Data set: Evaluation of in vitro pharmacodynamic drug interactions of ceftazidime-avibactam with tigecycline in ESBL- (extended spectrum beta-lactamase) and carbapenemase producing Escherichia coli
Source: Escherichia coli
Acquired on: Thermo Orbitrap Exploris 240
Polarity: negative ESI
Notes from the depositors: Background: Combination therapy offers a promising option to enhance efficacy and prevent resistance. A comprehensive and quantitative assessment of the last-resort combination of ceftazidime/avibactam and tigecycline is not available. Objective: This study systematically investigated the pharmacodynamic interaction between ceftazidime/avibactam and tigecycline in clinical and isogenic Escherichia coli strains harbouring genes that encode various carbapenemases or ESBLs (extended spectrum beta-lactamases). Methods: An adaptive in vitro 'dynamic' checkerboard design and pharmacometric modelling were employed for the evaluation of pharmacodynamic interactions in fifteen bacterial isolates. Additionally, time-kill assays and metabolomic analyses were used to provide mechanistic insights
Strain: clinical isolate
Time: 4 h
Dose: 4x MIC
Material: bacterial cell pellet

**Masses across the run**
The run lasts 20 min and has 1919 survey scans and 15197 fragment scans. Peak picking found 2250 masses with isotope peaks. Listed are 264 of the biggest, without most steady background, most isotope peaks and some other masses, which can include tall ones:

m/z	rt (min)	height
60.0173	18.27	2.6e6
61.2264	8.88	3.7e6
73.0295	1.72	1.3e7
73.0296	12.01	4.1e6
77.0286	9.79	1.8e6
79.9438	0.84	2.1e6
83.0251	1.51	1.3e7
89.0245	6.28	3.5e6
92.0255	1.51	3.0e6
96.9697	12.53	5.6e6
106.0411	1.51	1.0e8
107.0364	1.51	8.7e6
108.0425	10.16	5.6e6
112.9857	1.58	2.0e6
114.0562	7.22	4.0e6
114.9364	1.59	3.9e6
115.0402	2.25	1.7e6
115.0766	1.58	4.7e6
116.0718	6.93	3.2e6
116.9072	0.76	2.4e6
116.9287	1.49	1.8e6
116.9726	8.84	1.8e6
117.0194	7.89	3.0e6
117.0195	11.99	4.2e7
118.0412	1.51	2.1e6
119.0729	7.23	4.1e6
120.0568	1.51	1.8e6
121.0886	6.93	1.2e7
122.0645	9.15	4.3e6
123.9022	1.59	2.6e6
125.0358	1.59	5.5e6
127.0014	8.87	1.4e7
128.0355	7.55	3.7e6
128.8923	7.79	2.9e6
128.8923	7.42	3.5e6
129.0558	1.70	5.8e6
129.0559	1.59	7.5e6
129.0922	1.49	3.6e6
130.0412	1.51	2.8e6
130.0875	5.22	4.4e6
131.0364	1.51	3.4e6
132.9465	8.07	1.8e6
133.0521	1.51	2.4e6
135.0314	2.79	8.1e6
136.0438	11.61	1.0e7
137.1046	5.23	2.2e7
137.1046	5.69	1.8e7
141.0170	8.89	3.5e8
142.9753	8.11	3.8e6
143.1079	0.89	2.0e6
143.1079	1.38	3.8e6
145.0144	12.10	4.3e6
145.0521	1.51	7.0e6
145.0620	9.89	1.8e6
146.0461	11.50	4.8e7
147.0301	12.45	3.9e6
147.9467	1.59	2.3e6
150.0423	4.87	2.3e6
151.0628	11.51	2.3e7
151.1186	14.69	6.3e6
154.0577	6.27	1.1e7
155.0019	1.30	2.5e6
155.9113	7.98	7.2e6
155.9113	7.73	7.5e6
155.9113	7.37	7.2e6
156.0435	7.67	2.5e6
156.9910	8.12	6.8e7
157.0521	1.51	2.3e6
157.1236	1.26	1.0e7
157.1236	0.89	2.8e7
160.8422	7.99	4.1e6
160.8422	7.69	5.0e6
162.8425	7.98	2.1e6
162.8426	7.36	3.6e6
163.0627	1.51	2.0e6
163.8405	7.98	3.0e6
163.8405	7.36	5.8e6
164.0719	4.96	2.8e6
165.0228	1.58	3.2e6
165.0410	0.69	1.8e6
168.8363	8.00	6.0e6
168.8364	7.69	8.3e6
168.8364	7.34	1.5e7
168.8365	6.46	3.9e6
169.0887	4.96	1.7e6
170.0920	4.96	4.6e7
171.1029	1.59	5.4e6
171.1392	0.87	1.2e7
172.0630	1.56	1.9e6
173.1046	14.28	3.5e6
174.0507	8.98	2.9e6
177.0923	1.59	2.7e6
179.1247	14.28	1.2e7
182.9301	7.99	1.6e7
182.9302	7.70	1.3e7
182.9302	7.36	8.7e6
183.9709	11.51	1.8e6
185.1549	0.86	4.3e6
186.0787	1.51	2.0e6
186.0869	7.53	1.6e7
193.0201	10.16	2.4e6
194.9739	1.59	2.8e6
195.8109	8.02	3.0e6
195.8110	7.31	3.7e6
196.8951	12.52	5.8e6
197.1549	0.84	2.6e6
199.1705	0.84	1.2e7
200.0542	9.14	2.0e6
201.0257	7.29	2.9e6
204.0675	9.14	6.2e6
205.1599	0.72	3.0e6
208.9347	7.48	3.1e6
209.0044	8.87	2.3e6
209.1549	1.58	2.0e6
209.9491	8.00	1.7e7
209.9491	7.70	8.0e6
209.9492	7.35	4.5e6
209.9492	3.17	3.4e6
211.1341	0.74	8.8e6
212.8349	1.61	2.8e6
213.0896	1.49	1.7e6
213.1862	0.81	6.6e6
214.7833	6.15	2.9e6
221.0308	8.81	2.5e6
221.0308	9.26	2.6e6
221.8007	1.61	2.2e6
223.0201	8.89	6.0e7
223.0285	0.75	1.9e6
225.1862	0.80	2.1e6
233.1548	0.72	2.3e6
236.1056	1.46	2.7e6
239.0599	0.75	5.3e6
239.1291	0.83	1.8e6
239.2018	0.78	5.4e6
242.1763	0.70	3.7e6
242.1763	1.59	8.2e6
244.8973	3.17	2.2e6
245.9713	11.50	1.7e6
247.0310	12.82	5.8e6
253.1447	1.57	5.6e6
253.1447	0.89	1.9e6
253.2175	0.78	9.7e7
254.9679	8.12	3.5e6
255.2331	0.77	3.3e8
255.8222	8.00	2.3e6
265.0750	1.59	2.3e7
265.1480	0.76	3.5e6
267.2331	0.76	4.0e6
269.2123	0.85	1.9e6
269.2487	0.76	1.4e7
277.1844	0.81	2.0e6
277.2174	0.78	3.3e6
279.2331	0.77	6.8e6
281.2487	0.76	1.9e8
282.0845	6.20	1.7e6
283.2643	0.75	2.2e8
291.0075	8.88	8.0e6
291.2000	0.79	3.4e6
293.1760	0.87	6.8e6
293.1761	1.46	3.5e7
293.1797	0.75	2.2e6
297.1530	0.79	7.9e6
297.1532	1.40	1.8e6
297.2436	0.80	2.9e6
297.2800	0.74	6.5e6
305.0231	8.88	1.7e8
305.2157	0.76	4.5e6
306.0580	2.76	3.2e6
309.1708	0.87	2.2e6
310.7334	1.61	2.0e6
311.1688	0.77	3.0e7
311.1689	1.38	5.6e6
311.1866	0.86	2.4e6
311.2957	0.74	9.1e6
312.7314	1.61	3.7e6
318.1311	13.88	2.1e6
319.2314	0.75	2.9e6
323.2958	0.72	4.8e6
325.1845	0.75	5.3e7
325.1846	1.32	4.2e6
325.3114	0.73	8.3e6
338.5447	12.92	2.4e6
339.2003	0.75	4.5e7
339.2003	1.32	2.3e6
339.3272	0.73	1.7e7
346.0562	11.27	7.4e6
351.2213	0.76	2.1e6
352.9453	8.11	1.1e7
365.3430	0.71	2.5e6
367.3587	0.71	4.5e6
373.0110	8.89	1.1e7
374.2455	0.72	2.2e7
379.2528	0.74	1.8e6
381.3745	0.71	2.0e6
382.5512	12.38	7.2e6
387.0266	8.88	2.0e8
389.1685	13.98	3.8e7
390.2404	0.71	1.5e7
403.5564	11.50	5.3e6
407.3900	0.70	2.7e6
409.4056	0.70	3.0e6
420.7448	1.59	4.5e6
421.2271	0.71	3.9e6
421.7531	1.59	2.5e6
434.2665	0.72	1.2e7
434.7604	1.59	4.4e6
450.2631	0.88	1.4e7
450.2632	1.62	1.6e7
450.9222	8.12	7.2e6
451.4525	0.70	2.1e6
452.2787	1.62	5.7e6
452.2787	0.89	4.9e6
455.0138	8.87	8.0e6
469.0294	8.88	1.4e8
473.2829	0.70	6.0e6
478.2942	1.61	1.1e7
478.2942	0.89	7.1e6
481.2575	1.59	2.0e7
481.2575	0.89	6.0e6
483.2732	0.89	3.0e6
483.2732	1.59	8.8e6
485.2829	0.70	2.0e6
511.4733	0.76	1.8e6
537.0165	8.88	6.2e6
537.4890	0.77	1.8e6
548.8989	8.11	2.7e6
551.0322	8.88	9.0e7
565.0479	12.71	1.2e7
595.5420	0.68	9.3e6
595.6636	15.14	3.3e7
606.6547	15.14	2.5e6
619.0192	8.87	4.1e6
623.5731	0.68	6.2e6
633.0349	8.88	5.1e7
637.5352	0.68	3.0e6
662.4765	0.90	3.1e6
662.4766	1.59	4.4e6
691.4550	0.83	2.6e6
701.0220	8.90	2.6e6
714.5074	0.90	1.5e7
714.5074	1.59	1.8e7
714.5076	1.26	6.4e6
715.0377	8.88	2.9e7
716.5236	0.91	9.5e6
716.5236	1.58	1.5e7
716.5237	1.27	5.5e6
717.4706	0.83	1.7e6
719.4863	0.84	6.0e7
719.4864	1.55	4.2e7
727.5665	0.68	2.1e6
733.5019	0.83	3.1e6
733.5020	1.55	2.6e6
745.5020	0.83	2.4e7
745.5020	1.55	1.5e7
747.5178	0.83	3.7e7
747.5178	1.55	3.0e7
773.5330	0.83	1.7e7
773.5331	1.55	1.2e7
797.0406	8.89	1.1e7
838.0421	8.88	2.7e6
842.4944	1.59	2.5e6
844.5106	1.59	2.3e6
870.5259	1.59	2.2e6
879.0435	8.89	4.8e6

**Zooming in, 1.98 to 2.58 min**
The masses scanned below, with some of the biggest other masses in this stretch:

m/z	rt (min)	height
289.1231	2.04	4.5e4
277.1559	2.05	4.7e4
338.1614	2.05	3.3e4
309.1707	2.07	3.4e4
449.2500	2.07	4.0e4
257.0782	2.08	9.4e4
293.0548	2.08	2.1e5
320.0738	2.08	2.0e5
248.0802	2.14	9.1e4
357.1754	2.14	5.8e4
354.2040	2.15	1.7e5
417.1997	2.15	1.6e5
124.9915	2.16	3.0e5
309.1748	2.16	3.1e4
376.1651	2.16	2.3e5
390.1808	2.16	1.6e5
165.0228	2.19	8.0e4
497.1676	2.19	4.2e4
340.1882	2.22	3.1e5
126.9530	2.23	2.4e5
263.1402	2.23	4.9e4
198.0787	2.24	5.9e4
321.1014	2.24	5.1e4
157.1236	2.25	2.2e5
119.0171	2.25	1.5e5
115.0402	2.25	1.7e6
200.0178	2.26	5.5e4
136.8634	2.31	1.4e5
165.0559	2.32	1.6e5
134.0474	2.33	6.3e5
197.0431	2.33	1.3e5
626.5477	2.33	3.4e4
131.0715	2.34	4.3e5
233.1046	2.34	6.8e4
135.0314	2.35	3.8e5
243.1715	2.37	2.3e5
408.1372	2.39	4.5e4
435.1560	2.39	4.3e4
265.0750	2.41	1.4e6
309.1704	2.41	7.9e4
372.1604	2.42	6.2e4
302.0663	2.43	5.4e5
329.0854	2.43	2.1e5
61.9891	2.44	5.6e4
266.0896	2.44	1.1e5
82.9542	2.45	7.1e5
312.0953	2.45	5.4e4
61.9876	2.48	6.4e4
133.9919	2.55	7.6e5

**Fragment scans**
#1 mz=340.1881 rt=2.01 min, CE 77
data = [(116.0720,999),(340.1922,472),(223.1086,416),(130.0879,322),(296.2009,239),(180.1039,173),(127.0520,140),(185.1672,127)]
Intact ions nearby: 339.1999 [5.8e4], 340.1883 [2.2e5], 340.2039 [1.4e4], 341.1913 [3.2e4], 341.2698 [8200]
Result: Ion formula C16H26N3O5-; adduct and structure open. Estimated probability 0.99.
Assigned peaks: m/z 116.0720 C5H10NO2- | m/z 127.0520 C5H7N2O2- | m/z 130.0879 C6H12NO2- | m/z 180.1039 C10H14NO2- loss of C6H12N2O3 | m/z 223.1086 C11H15N2O3- loss of C5H11NO2 | m/z 340.1922 C16H26N3O5- (precursor)

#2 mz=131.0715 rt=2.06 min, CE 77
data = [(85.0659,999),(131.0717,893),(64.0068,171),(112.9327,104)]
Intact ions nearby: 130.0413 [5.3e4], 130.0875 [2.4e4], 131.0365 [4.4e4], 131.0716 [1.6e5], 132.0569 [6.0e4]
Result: Ion formula C6H11O3-; adduct and structure open. Estimated probability 1.00.
Assigned peaks: m/z 85.0659 C5H9O- loss of CH2O2 | m/z 131.0717 C6H11O3- (precursor)

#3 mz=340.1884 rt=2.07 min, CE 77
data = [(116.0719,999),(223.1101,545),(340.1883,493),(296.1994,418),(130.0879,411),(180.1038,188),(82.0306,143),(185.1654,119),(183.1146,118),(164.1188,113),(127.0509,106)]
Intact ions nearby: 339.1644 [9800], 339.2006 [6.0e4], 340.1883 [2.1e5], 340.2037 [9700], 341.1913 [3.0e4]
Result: Ion formula C16H26N3O5-; adduct and structure open. Estimated probability 0.99.
Assigned peaks: m/z 82.0306 C4H4NO- | m/z 116.0719 C5H10NO2- | m/z 127.0509 C5H7N2O2- | m/z 130.0879 C6H12NO2- | m/z 164.1188 C9H14N3- loss of C7H12O5 | m/z 180.1038 C10H14NO2- loss of C6H12N2O3 | m/z 183.1146 C9H15N2O2- loss of C7H11NO3 | m/z 185.1654 C10H21N2O- loss of C6H5NO4 | m/z 340.1883 C16H26N3O5- (precursor)

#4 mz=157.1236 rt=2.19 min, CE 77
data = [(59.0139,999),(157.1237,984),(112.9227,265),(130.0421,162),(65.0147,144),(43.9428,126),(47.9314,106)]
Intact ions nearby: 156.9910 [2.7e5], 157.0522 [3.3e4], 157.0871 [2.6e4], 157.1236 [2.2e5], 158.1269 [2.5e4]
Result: Likely formula C9H18O2 ([M-H]-, ion C9H17O2-). Estimated probability 0.96.
Assigned peaks: m/z 59.0139 C2H3O2- loss of C7H14 | m/z 157.1237 C9H17O2- (precursor)
Possible structures for C9H18O2 [M-H]- (probability): 33% 3,5,5-trimethyl-hexanoic acid, CC(CC(=O)O)CC(C)(C)C | 3% Heptyl acetate, CCCCCCCOC(C)=O | 64% none of these

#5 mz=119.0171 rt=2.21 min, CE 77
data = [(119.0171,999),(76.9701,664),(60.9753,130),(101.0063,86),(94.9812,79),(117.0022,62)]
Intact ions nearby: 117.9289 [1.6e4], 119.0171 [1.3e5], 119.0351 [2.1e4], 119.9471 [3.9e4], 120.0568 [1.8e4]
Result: Tentative composition C4H7O2S-. Estimated probability 0.51. Likely class: Sulfonyls.
Assigned peaks: m/z 60.9753 CHOS- loss of C3H6O | m/z 76.9701 CHO2S- loss of C3H6 | m/z 101.0063 C4H5OS- loss of H2O | m/z 119.0171 C4H7O2S- (precursor)

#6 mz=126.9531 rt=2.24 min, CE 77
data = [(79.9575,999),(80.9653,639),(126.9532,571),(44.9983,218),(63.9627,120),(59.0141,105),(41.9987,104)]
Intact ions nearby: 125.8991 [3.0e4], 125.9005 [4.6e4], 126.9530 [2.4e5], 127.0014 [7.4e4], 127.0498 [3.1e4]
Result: Likely formula CH4O3S2 ([M-H]-, ion CH3O3S2-). Estimated probability 0.98.
Assigned peaks: m/z 44.9983 CHO2- loss of H2OS2 | m/z 80.9653 HO3S- loss of CH2S | m/z 126.9532 CH3O3S2- (precursor)
Possible structures for CH4O3S2 [M-H]- (probability): 38% sulfanylmethanesulfonic acid, O=S(=O)(O)CS | 37% sulfosulfanylmethane, CSS(=O)(=O)O | 25% none of these

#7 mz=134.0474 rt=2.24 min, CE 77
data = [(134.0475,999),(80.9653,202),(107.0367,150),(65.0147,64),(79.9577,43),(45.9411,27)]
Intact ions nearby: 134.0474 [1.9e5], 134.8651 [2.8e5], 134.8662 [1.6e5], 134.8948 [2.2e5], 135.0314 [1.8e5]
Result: Ion formula C5H4N5-; adduct and structure open.

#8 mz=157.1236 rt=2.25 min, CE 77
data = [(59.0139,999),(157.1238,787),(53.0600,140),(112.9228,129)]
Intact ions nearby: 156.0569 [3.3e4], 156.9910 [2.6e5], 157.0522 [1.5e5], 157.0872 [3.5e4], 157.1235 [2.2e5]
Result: Likely formula C9H18O2 ([M-H]-, ion C9H17O2-). Estimated probability 0.78. The spectrum may be mixed.
Assigned peaks: m/z 59.0139 C2H3O2- loss of C7H14 | m/z 157.1238 C9H17O2- (precursor)
Possible structures for C9H18O2 [M-H]- (probability): 10% Heptyl acetate, CCCCCCCOC(C)=O | 90% none of these

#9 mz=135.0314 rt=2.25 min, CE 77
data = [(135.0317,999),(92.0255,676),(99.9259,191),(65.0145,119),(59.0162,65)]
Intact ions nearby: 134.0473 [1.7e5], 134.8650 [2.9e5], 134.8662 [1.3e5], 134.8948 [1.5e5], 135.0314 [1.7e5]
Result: Ion formula C5H3N4O-; adduct and structure open. Estimated probability 0.98. Likely class: Imidazopyrimidines. A better scan would help confirm this. The spectrum may be mixed.
Assigned peaks: m/z 65.0145 C3HN2- loss of C2H2N2O | m/z 92.0255 C4H2N3- loss of HNCO | m/z 135.0317 C5H3N4O- (precursor)

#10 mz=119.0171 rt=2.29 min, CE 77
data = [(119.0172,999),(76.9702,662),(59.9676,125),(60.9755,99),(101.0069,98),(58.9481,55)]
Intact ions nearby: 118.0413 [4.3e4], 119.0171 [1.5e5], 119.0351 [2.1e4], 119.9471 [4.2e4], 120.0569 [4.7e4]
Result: Tentative composition C4H7O2S-. Estimated probability 0.51. Likely class: Sulfonyls.
Assigned peaks: m/z 60.9755 CHOS- loss of C3H6O | m/z 76.9702 CHO2S- loss of C3H6 | m/z 101.0069 C4H5OS- loss of H2O | m/z 119.0172 C4H7O2S- (precursor)

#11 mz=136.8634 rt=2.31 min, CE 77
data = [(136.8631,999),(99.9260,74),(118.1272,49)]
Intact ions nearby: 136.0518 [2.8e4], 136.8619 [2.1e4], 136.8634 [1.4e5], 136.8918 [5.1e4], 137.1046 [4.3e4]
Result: Reads as inorganic or metal-containing ion. A better scan would help confirm this. Estimated probability 0.78. The spectrum may be mixed.

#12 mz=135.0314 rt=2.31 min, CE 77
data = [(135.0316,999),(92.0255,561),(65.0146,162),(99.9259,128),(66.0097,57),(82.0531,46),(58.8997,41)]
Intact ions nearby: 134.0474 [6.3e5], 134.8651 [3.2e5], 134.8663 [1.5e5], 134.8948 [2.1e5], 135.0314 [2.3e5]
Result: Ion formula C5H3N4O-; adduct and structure open. Estimated probability 0.98. Likely class: Imidazopyrimidines. A better scan would help confirm this. The spectrum may be mixed.
Assigned peaks: m/z 65.0146 C3HN2- loss of C2H2N2O | m/z 92.0255 C4H2N3- loss of HNCO | m/z 135.0316 C5H3N4O- (precursor)

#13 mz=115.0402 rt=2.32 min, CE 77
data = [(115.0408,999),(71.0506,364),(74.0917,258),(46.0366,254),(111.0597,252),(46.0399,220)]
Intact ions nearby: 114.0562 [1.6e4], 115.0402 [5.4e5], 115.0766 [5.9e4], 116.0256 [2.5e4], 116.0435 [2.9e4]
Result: Likely formula C5H8O3 ([M-H]-, ion C5H7O3-).

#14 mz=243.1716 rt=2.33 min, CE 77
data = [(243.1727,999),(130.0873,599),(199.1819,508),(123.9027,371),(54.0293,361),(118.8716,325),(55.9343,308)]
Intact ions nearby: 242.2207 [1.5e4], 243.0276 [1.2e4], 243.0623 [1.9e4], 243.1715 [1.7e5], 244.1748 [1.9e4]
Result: Likely formula C12H24N2O3 ([M-H]-, ion C12H23N2O3-).

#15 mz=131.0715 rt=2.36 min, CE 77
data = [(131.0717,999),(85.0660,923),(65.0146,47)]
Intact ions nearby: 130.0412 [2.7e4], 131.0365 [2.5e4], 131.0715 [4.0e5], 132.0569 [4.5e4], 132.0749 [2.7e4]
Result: Ion formula C6H11O3-; adduct and structure open. Estimated probability 1.00.
Assigned peaks: m/z 85.0660 C5H9O- loss of CH2O2 | m/z 131.0717 C6H11O3- (precursor)

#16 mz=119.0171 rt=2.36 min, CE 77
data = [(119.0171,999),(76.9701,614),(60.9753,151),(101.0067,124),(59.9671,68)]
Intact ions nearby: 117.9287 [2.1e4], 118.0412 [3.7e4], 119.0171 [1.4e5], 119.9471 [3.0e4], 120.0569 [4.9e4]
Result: Tentative composition C4H7O2S-. Estimated probability 0.51. Likely class: Sulfonyls.
Assigned peaks: m/z 60.9753 CHOS- loss of C3H6O | m/z 76.9701 CHO2S- loss of C3H6 | m/z 101.0067 C4H5OS- loss of H2O | m/z 119.0171 C4H7O2S- (precursor)

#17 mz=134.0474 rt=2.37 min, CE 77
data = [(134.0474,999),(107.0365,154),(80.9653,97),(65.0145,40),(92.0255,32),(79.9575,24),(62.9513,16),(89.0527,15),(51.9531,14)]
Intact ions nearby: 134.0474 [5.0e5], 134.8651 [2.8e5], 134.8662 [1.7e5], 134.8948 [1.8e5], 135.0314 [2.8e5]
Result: Tentatively Adenine, Nc1nc[nH]c2ncnc1-2 (C5H5N5, [M-H]-). A better scan would help confirm this. Estimated probability 0.62.
Assigned peaks: m/z 65.0145 C3HN2- loss of C2H3N3 | m/z 92.0255 C4H2N3- loss of CH2N2 | m/z 107.0365 C4H3N4- loss of HCN | m/z 134.0474 C5H4N5- (precursor)
Possible structures for C5H5N5 [M-H]- (probability): 62% Adenine, Nc1nc[nH]c2ncnc1-2 | 4% 1H-Pyrazolo[3,4-d]pyrimidin-4-amine, Nc1ncnc2[nH]ncc12 | 34% none of these

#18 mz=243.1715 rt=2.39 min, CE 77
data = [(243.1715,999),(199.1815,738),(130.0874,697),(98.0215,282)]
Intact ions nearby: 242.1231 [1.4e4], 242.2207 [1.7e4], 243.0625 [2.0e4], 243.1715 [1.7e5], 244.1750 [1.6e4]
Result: Likely formula C12H24N2O3 ([M-H]-, ion C12H23N2O3-). Estimated probability 0.92. Likely class: Carboxylic acids and derivatives.
Assigned peaks: m/z 130.0874 C6H12NO2- loss of C6H11NO | m/z 199.1815 C11H23N2O- loss of CO2 | m/z 243.1715 C12H23N2O3- (precursor)
Possible structures for C12H24N2O3 [M-H]- (probability): 28% H-Leu-Ile-OH, CCC(C)C(NC(=O)C(N)CC(C)C)C(=O)O | 11% Leucylleucine, CC(C)CC(N)C(=O)NC(CC(C)C)C(=O)O | 3% H-Ile-Leu-OH, CCC(C)C(N)C(=O)NC(CC(C)C)C(=O)O | 3% CCCNC(C)C(=O)NC(C(=O)O)C(C)CC (in silico) | 55% none of these

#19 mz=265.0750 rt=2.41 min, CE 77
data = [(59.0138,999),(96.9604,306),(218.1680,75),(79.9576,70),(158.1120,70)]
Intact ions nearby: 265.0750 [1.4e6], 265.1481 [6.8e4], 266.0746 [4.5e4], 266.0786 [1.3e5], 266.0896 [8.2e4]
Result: Tentative composition C10H17O6S-. A better scan would help confirm this. Estimated probability 0.84.
Assigned peaks: m/z 59.0138 C2H3O2- | m/z 96.9604 HO4S- loss of C10H16O2

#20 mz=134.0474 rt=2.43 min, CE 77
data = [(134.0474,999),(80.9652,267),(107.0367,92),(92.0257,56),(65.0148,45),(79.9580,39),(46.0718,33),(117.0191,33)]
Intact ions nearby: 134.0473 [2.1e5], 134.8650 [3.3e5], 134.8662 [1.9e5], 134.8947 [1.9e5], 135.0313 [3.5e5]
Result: Ion formula C5H4N5-; adduct and structure open.

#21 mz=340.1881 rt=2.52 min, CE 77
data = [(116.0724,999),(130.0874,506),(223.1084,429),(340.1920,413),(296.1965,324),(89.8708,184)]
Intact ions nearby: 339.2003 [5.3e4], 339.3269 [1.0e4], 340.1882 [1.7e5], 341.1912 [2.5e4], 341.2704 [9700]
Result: Ion formula C16H26N3O5-; adduct and structure open. Estimated probability 0.99.
Assigned peaks: m/z 116.0724 C5H10NO2- | m/z 130.0874 C6H12NO2- | m/z 223.1084 C11H15N2O3- loss of C5H11NO2 | m/z 340.1920 C16H26N3O5- (precursor)

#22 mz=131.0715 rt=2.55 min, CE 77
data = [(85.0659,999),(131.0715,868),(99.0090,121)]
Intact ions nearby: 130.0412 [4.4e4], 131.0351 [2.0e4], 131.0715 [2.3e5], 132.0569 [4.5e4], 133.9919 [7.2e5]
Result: Ion formula C6H11O3-; adduct and structure open. Estimated probability 0.99.
Assigned peaks: m/z 85.0659 C5H9O- loss of CH2O2 | m/z 131.0715 C6H11O3- (precursor)

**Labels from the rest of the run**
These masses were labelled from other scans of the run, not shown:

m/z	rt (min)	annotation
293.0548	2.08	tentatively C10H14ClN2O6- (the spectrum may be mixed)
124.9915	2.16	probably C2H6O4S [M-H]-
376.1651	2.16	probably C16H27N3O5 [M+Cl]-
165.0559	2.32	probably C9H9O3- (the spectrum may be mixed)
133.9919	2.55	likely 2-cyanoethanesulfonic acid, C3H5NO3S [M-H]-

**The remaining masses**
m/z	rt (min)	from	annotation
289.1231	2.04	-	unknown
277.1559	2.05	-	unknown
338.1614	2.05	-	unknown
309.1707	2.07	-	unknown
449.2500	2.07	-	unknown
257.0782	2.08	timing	probably [M-H]- of the molecule that gives 293.0548 (tentatively C10H14N2O6)
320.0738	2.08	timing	probably [M+NO3]- of the molecule that gives 293.0548 (tentatively C10H14N2O6)
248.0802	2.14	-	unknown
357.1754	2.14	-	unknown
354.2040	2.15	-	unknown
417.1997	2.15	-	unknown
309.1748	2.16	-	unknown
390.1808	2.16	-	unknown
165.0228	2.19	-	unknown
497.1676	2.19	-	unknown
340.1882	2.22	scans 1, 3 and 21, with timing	probably [M-H]- of the molecule that gives 376.1651 (C16H27N3O5)
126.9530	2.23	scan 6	probably CH4O3S2 [M-H]-
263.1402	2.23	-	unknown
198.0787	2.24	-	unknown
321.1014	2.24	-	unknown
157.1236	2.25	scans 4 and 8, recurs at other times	probably C9H18O2 [M-H]- (perhaps background, or a peak's tail)
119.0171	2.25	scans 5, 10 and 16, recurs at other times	tentatively C4H7O2S- (perhaps background, or a peak's tail)
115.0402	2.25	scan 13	probably C5H8O3 [M-H]-
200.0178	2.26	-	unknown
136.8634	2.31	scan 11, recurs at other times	probably an inorganic or metal-containing ion (perhaps background, or a peak's tail)
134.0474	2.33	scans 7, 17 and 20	tentatively Adenine, C5H5N5 [M-H]-
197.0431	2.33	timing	probably [M+NO3]- of the molecule that gives 134.0474 (tentatively Adenine)
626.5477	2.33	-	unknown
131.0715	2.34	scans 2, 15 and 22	C6H11O3-
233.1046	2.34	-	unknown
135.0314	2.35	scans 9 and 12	probably C5H3N4O- (the spectrum may be mixed)
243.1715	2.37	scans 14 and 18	probably C12H24N2O3 [M-H]-
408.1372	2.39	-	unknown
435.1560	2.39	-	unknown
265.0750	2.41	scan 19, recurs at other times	tentatively C10H17O6S- (perhaps background, or a peak's tail)
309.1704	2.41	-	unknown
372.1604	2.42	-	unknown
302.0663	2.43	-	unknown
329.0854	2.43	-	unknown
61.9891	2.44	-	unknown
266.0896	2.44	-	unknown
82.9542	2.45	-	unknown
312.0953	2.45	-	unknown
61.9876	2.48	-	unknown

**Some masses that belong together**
- At 2.08 min, 3 masses probably come from one molecule, C10H14N2O6: 293.0548 [M+Cl]-, 257.0782 [M-H]- and 320.0738 [M+NO3]-.
- At 2.16 min, 2 masses probably come from one molecule, C16H27N3O5: 376.1651 [M+Cl]- and 340.1882 [M-H]-.
- At 2.33 min, 2 masses probably come from one molecule, tentatively Adenine (C5H5N5): 134.0474 [M-H]- and 197.0431 [M+NO3]-.